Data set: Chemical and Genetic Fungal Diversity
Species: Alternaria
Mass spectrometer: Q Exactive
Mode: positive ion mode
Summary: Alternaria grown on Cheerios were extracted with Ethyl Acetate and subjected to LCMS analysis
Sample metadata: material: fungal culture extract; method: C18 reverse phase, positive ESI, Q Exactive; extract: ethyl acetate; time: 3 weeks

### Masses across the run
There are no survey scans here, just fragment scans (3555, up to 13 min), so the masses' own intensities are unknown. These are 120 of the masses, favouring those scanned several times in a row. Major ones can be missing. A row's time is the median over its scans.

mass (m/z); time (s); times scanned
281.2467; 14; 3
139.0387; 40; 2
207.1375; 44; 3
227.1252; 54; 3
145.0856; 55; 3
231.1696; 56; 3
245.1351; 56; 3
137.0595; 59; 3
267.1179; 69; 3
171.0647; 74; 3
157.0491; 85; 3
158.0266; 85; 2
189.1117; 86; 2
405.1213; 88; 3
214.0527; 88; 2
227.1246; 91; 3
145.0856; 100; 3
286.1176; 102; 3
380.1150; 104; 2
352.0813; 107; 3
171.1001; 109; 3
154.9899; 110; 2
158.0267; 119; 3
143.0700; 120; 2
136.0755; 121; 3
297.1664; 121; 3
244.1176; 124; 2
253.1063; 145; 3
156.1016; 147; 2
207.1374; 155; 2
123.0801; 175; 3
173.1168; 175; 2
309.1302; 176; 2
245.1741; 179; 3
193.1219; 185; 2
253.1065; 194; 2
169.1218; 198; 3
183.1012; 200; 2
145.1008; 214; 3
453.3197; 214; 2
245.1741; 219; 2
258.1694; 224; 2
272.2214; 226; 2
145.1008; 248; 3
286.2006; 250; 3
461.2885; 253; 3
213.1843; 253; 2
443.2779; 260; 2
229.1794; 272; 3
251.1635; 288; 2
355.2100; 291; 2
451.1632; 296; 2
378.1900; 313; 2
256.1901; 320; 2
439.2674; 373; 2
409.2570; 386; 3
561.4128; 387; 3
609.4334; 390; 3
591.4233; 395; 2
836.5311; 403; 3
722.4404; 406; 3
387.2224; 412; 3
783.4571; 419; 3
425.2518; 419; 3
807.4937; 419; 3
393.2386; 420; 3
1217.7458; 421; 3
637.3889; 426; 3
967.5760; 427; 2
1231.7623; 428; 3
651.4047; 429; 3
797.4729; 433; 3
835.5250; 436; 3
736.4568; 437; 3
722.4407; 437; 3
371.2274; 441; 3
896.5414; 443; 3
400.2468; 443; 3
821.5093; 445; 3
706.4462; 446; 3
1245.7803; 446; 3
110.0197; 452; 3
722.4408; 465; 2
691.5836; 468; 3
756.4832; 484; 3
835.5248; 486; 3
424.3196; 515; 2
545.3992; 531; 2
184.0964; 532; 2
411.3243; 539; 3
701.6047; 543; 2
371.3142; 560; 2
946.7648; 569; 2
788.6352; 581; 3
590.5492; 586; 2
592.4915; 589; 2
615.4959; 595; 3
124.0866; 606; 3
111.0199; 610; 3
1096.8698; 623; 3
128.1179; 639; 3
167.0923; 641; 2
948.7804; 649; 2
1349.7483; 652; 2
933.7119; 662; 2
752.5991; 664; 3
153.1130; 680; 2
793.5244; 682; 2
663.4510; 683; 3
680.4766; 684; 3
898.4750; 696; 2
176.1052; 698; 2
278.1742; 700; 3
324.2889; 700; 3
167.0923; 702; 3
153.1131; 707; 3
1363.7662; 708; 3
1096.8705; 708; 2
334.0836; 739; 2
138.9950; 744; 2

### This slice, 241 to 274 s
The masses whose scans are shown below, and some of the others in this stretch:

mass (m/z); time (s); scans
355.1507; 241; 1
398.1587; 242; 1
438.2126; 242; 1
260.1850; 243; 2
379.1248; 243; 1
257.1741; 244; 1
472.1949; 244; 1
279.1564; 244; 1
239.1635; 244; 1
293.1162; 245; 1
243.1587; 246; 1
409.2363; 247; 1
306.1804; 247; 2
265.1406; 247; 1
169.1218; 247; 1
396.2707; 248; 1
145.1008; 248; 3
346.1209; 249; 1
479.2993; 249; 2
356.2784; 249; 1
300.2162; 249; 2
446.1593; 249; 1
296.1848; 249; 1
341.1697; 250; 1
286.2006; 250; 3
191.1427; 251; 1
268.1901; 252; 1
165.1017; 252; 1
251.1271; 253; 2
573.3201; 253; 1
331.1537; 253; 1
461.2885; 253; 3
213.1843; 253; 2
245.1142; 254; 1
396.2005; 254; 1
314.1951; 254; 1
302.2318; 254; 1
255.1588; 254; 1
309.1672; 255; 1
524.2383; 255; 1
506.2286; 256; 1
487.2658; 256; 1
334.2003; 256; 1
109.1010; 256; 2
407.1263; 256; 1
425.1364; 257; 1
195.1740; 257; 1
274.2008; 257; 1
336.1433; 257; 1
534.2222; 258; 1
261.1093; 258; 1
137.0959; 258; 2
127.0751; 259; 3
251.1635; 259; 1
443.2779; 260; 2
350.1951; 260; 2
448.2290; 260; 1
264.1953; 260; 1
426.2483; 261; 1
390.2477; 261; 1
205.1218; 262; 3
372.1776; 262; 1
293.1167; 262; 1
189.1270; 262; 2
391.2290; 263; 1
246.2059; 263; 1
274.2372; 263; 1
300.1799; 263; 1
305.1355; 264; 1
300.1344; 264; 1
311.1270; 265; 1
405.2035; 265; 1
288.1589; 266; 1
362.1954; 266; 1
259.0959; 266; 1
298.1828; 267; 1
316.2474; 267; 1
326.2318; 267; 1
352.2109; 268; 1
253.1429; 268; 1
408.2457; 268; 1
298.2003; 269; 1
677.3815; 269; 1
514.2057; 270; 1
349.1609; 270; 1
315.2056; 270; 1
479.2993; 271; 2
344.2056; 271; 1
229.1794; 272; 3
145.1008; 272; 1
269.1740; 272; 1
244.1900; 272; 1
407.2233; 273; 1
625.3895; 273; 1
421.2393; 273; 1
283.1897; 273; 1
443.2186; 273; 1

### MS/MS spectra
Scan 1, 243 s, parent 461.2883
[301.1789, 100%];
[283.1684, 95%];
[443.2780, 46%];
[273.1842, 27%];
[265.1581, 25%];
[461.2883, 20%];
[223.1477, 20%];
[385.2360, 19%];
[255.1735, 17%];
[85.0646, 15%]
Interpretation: The ion is C27H41O6+.

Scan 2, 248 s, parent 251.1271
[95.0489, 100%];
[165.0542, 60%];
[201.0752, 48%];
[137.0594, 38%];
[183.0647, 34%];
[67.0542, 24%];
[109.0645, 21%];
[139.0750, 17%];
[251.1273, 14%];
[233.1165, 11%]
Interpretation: Ion C14H19O4+, likely [M+H]+ of C14H18O4; structure open.

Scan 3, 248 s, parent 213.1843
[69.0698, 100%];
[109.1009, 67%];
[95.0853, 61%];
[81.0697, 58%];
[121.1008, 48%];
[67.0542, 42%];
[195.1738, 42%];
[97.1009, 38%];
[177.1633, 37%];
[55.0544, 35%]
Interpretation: The ion is C13H25O2+.

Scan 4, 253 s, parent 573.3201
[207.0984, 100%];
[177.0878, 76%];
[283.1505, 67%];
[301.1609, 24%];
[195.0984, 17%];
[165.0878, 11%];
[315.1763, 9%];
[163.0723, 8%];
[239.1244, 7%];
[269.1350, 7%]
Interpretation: Candidate ion formulas, none certain: C31H50NaO6S+, score 0.14.

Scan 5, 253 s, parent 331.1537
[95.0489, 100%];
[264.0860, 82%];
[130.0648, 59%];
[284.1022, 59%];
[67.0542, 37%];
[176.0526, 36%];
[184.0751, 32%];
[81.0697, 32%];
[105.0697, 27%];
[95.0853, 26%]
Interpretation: By mass alone: 130.0648 C9H8N+, 105.0697 C8H9+, 95.0489 C6H7O+, 81.0697 C6H9+, 67.0542 C5H7+. Often a marker: 130.0648 (indole methylene); isomers are possible.

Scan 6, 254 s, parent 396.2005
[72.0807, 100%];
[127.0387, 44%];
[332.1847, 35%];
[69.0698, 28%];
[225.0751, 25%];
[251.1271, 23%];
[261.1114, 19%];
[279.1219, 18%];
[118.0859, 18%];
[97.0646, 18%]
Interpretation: Ion C20H30NO7+, likely [M+H]+ of C20H29NO7; structure open.

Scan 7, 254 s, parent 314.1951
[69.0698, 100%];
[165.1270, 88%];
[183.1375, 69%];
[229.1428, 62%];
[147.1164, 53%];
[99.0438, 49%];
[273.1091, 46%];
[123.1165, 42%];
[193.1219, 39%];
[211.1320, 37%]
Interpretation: Ion formula probably C16H28NO5+. A better scan would help confirm this.

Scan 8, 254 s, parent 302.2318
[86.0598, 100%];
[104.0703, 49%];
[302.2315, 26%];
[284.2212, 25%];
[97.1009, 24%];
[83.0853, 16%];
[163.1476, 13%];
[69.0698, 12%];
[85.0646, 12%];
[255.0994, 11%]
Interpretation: Ion C16H32NO4+, likely [M+H]+ of C16H31NO4; structure open.

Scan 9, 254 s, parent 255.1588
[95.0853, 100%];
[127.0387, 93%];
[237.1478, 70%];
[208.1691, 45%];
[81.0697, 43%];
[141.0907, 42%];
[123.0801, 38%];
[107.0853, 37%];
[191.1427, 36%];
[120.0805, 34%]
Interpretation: Precursor ion composition C14H23O4+; no structure assigned.

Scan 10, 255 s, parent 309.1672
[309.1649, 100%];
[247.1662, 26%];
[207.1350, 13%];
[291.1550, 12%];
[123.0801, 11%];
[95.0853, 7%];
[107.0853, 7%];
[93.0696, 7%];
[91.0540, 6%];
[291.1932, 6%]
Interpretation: By mass alone: 123.0801 C8H11O+, 107.0853 C8H11+, 95.0853 C7H11+, 93.0696 C7H9+, 91.0540 C7H7+. Often a marker: 91.0540 (benzyl or tropylium); isomers are possible.

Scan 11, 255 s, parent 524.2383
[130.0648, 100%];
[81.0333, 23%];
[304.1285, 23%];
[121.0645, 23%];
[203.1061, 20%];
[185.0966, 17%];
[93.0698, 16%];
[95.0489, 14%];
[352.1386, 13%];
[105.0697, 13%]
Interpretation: Candidate ion formulas, none certain: C28H34N3O7+, score 0.09. By mass alone: 130.0648 C9H8N+, 121.0645 C8H9O+, 95.0489 C6H7O+, 93.0698 C7H9+, 81.0333 C5H5O+. Often a marker: 130.0648 (indole methylene); isomers are possible.

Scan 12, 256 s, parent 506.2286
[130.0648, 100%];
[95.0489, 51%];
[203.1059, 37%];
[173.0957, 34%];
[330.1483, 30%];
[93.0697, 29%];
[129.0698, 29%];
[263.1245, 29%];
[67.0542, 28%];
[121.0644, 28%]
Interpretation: By mass alone: 130.0648 C9H8N+, 129.0698 C10H9+, 95.0489 C6H7O+, 93.0697 C7H9+, 67.0542 C5H7+. Often a marker: 130.0648 (indole methylene); isomers are possible.

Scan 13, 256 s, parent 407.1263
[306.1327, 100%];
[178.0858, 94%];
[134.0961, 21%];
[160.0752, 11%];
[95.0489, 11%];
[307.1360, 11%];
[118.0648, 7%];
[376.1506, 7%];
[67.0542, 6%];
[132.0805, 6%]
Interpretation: Ion formula probably C19H23N2O6S+.

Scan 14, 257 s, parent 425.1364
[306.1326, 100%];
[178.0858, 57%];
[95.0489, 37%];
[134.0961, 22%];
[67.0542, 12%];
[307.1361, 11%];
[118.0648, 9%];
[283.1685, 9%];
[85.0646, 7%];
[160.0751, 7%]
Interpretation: Ion C19H25N2O7S+, likely [M+H]+ of C19H24N2O7S; structure open.

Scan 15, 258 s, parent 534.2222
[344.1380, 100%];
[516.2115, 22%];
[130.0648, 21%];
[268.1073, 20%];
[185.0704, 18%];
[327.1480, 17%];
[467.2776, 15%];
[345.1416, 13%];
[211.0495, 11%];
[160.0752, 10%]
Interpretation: Fragment formulas: 516.2115 C29H30N3O6+, 344.1380 C21H18N3O2+. Ion formula probably C29H32N3O7+.

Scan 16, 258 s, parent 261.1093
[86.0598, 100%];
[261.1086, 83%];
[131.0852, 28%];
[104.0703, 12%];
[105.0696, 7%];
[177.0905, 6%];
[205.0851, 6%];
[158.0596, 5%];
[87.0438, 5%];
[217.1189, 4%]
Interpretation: Ion formula probably C13H18NaO4+. Another ion of the same compound would help confirm this.

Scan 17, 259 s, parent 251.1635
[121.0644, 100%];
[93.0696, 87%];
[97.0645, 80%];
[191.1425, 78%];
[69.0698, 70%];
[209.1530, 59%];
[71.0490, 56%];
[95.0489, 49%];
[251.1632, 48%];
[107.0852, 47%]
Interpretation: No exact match. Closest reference: 2-(6-hydroxy-6-methyloctyl)-2H-furan-5-one, CCC(C)(O)CCCCCC1C=CC(=O)O1 ([M+H-H2O]+ 209.1536), shifted by +42.0106 (+C2H2O). Ion formula C15H23O3+. The link is tentative.

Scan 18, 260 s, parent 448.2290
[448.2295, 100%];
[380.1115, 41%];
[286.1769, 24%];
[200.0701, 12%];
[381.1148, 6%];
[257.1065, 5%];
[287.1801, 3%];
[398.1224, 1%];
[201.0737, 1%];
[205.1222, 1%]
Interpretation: Ion formula probably C22H35NNaO7+. A better scan would help confirm this.

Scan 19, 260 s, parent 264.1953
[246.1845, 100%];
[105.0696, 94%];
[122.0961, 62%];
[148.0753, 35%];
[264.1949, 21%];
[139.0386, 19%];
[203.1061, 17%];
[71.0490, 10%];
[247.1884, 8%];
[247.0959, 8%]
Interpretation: Level 3: related to the [M+H]+ ion of 3-hydroxynonanoyl phenethylamine, CCCCCCC(O)CC(=O)NCCc1ccccc1, with -CH2 (-14.0157 Da). Ion C16H26NO2+, neutral C16H25NO2. Probably one CH2 fewer (demethylated form or lower homolog); the site is not known. The scaffold is a hypothesis.

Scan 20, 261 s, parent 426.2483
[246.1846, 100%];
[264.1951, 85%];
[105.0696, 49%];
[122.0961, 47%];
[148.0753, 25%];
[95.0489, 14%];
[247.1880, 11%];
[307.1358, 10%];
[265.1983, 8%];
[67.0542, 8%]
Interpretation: Candidate ion formulas, none certain: C22H36NO7+, score 0.28. Mass differences fit C6H10O5 to 264.1951, C6H12O6 to 246.1846. By mass alone: 122.0961 C8H12N+, 105.0696 C8H9+, 95.0489 C6H7O+, 67.0542 C5H7+.

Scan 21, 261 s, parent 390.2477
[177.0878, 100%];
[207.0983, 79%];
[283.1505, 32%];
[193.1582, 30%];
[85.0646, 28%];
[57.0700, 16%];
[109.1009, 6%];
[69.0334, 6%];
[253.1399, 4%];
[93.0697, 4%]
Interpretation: Ion formula probably C19H36NO7+. The call may need more than this one scan. Some main peaks are unassigned, so the spectrum may be mixed.

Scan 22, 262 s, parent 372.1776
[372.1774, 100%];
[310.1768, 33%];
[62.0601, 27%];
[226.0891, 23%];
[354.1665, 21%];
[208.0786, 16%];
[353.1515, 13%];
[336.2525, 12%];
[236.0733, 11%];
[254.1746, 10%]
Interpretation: Ion C19H27NNaO5+, likely [M+Na]+ of C19H27NO5; structure open.

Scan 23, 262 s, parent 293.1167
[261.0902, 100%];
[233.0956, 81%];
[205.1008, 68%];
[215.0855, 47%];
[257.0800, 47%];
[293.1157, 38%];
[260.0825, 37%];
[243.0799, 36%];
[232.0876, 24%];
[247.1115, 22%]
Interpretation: Assigned product ions: 261.0902 C18H13O2+, 233.0956 C17H13O+, 205.1008 C16H13+. The ion is C19H17O3+.

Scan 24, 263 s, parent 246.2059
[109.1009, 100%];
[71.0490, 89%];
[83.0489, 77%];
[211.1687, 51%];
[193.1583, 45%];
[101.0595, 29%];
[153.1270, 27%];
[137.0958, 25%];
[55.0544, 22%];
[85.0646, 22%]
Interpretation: Ion C13H28NO3+, likely [M+NH4]+ of C13H24O3; structure open.

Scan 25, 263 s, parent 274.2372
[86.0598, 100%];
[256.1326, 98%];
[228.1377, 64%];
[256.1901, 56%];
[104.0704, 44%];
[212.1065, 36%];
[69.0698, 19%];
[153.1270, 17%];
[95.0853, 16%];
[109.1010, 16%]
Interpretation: By mass alone: 104.0704 C4H10NO2+, 86.0598 C4H8NO+, 69.0698 C5H9+.

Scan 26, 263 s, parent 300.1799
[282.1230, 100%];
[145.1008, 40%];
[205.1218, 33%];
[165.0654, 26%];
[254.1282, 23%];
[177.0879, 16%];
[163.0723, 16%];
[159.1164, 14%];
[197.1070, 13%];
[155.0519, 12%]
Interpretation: The ion is C15H26NO5+. A better scan would help confirm this. Some main peaks are unassigned, so the spectrum may be mixed.

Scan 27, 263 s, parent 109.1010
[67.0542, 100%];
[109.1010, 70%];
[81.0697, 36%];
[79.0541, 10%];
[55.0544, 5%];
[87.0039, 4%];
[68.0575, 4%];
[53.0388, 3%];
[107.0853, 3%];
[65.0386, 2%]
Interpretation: Peaks explained: 81.0697 C6H9+, 67.0542 C5H7+. The ion is C8H13+.

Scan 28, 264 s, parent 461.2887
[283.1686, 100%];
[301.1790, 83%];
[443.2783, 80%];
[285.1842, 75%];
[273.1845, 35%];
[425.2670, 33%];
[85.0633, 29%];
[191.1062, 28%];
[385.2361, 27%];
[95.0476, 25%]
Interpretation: The ion is C27H41O6+.

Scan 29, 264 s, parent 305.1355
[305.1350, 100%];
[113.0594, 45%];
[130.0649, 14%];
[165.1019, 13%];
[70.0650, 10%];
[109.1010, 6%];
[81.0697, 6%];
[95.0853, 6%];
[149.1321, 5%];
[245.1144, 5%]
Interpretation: Mass differences fit C2H4O2 to 245.1144. By mass alone: 165.1019 C9H13N2O+, 130.0649 C9H8N+, 113.0594 C6H9O2+, 109.1010 C8H13+, 70.0650 C4H8N+. Often a marker: 130.0649 (indole methylene), 70.0650 (proline immonium); isomers are possible.

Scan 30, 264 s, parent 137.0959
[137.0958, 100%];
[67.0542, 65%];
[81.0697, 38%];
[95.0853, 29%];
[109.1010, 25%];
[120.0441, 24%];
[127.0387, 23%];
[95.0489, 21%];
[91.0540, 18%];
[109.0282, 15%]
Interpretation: The ion is C9H13O+.

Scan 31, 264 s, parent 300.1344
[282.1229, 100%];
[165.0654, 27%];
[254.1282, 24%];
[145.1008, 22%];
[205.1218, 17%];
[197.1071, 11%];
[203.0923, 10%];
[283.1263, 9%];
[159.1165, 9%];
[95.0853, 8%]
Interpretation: Candidate ion formulas, none certain: C11H23N3NaO3S+, score 0.19; C16H18N3O3+, score 0.12. Mass differences fit H2O to 282.1229, CH2O2 to 254.1282. By mass alone: 159.1165 C12H15+, 145.1008 C11H13+, 95.0853 C7H11+.

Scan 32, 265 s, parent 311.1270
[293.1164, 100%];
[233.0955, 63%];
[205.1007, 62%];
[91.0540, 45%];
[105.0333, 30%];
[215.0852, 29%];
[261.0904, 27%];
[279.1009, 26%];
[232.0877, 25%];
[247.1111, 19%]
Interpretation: The ion is C19H19O4+.

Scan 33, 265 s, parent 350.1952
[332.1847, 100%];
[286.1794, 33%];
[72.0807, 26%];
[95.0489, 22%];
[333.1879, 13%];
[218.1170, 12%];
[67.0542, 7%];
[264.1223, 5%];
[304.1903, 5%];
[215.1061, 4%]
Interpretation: Appears at about the same time as scan 22, and the two masses fit one molecule, C19H27NO5, as [M+Na]+ there and [M+H]+ here. That would make the ion C19H28NO5+.

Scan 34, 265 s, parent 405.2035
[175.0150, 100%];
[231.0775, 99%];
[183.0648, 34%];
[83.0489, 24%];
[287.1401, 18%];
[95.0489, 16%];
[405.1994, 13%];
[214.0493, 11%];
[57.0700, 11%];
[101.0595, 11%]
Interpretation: By mass alone: 101.0595 C5H9O2+, 95.0489 C6H7O+, 83.0489 C5H7O+, 57.0700 C4H9+.

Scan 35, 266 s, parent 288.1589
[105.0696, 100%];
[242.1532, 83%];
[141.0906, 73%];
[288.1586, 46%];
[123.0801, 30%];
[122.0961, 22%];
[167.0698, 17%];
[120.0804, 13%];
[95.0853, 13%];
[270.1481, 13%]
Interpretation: Fragments: 242.1532 C16H20NO+, 141.0906 C8H13O2+, 123.0801 C8H11O+, 105.0696 C8H9+. Ion C17H22NO3+, likely [M+H]+ of C17H21NO3; structure open.

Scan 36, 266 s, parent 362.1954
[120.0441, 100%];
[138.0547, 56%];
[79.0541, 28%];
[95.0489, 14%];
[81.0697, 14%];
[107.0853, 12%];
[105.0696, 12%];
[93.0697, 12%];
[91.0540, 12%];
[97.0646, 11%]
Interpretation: Ion C20H28NO5+, likely [M+H]+ of C20H27NO5; structure open.

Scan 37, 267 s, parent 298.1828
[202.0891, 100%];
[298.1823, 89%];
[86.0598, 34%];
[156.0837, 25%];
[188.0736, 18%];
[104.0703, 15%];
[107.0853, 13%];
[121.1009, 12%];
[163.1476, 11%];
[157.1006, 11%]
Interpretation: Ion formula probably C16H28NO2S+.

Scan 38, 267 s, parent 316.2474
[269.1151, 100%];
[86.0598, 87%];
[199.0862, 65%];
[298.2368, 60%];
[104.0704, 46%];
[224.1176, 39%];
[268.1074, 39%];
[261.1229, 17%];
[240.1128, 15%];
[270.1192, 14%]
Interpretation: Fragment formulas: 298.2368 C17H32NO3+, 104.0704 C4H10NO2+, 86.0598 C4H8NO+. The ion is C17H34NO4+.

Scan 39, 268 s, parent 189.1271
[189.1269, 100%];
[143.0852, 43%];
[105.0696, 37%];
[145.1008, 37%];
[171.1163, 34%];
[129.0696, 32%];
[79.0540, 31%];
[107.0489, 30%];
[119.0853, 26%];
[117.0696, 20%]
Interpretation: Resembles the [M+H-2H2O]+ spectrum of Dihydrojasmonic Acid (CCCCCC1C(=O)CCC1CC(=O)O, m/z 177.1274); the precursor differs by +C. That gives C13H17O+. The link is tentative.

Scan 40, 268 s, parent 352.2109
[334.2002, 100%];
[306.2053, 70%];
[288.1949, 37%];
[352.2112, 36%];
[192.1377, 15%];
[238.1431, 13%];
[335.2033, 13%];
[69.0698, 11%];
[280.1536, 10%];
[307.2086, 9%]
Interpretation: Peaks explained: 334.2002 C19H28NO4+, 306.2053 C18H28NO3+, 288.1949 C18H26NO2+, 238.1431 C13H20NO3+, 192.1377 C12H18NO+, 69.0698 C5H9+. Ion C19H30NO5+, likely [M+H]+ of C19H29NO5; structure open.

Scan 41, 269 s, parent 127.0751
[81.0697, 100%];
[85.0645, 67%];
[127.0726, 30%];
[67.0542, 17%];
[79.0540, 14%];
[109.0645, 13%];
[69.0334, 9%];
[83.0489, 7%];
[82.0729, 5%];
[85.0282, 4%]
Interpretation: Assigned product ions: 85.0645 C5H9O+, 81.0697 C6H9+, 67.0542 C5H7+. The ion is C7H11O2+.

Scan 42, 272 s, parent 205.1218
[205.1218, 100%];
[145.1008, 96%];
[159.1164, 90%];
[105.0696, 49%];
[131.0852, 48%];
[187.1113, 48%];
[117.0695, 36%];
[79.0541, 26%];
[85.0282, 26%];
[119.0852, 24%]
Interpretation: Peaks explained: 159.1164 C12H15+, 145.1008 C11H13+, 105.0696 C8H9+. The ion is C13H17O2+.

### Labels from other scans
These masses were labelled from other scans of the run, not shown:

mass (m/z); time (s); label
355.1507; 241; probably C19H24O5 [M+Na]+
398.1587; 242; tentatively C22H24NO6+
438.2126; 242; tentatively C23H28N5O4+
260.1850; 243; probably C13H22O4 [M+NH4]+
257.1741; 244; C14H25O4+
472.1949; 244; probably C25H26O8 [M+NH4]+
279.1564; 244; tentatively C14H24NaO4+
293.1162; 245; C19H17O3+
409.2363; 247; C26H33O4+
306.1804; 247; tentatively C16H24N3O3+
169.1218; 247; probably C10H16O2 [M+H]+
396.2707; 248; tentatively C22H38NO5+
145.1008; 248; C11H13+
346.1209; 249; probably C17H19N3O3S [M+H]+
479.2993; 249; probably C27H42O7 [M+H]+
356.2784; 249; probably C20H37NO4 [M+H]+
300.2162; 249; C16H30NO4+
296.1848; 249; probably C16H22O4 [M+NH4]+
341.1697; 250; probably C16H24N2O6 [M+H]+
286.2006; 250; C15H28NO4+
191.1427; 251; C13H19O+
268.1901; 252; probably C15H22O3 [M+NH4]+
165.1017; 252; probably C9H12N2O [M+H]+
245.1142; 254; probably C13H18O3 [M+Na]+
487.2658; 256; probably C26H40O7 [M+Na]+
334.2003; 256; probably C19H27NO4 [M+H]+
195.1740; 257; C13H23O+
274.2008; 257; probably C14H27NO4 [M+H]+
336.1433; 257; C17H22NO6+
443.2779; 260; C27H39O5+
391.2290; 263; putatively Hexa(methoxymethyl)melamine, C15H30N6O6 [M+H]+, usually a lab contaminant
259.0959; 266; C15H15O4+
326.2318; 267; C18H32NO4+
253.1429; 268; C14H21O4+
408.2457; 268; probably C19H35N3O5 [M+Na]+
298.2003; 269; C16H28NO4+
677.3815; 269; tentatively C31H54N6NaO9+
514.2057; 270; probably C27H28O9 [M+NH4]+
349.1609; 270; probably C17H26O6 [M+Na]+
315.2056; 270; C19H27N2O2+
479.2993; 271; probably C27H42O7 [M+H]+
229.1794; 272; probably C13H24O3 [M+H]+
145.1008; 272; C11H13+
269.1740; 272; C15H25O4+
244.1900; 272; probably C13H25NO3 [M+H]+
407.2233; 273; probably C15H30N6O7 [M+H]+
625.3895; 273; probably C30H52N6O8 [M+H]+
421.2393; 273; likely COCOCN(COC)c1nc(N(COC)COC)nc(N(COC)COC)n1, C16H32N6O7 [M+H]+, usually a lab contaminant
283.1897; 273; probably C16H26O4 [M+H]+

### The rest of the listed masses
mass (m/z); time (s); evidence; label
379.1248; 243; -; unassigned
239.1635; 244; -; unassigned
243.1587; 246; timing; probably [M+H]+ of the molecule that gives 260.1850 (C13H22O4)
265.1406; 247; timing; probably [M+Na]+ of the molecule that gives 260.1850 (C13H22O4)
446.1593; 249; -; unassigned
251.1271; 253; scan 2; probably C14H18O4 [M+H]+
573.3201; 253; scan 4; unassigned
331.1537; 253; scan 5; unassigned
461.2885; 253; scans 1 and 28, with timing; probably [M+H-H2O]+ of the molecule that gives 479.2993 (C27H42O7)
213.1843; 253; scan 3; C13H25O2+
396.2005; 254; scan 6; probably C20H29NO7 [M+H]+
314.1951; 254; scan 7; tentatively C16H28NO5+
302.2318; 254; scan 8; probably C16H31NO4 [M+H]+
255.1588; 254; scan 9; C14H23O4+
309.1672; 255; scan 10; unassigned
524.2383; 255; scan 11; unassigned
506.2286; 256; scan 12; unassigned
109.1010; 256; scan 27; C8H13+
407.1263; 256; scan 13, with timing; probably [M+H-H2O]+ of the molecule that gives 425.1364 (C19H24N2O7S)
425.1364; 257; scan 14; probably C19H24N2O7S [M+H]+
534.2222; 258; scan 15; tentatively C29H32N3O7+
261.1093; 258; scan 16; tentatively C13H18NaO4+
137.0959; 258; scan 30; C9H13O+
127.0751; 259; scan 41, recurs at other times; C7H11O2+ (perhaps background, or a peak's tail)
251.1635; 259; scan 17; C15H23O3+
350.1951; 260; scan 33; probably C19H27NO5 [M+H]+
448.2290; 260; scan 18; tentatively C22H35NNaO7+
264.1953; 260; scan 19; probably C16H25NO2 [M+H]+
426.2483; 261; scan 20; unassigned
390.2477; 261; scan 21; tentatively C19H36NO7+ (the spectrum may be mixed)
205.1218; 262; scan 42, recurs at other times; C13H17O2+ (perhaps background, or a peak's tail)
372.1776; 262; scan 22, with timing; probably [M+Na]+ of the molecule that gives 350.1951 (C19H27NO5)
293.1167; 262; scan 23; C19H17O3+
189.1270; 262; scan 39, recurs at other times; C13H17O+ (perhaps background, or a peak's tail)
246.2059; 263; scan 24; probably C13H24O3 [M+NH4]+
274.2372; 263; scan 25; unassigned
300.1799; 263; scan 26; probably C15H26NO5+ (the spectrum may be mixed)
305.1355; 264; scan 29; unassigned
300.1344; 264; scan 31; unassigned
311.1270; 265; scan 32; C19H19O4+
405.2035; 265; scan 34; unassigned
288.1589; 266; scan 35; probably C17H21NO3 [M+H]+
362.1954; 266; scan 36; probably C20H27NO5 [M+H]+
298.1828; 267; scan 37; tentatively C16H28NO2S+
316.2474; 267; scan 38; probably C17H34NO4+
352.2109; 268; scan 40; probably C19H29NO5 [M+H]+
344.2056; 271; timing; probably [M+NH4]+ of the molecule that gives 349.1609 (C17H26O6)
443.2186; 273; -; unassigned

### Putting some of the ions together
- At 243 s, 3 masses probably come from one molecule, C13H22O4: 260.1850 [M+NH4]+, 243.1587 [M+H]+ and 265.1406 [M+Na]+.
- At 249 s, 2 masses probably come from one molecule, C27H42O7: 479.2993 [M+H]+ and 461.2885 [M+H-H2O]+.
- At 257 s, 2 masses probably come from one molecule, C19H24N2O7S: 425.1364 [M+H]+ and 407.1263 [M+H-H2O]+.
- At 260 s, 2 masses probably come from one molecule, C19H27NO5: 350.1951 [M+H]+ and 372.1776 [M+Na]+.
- At 270 s, 2 masses probably come from one molecule, C17H26O6: 349.1609 [M+Na]+ and 344.2056 [M+NH4]+.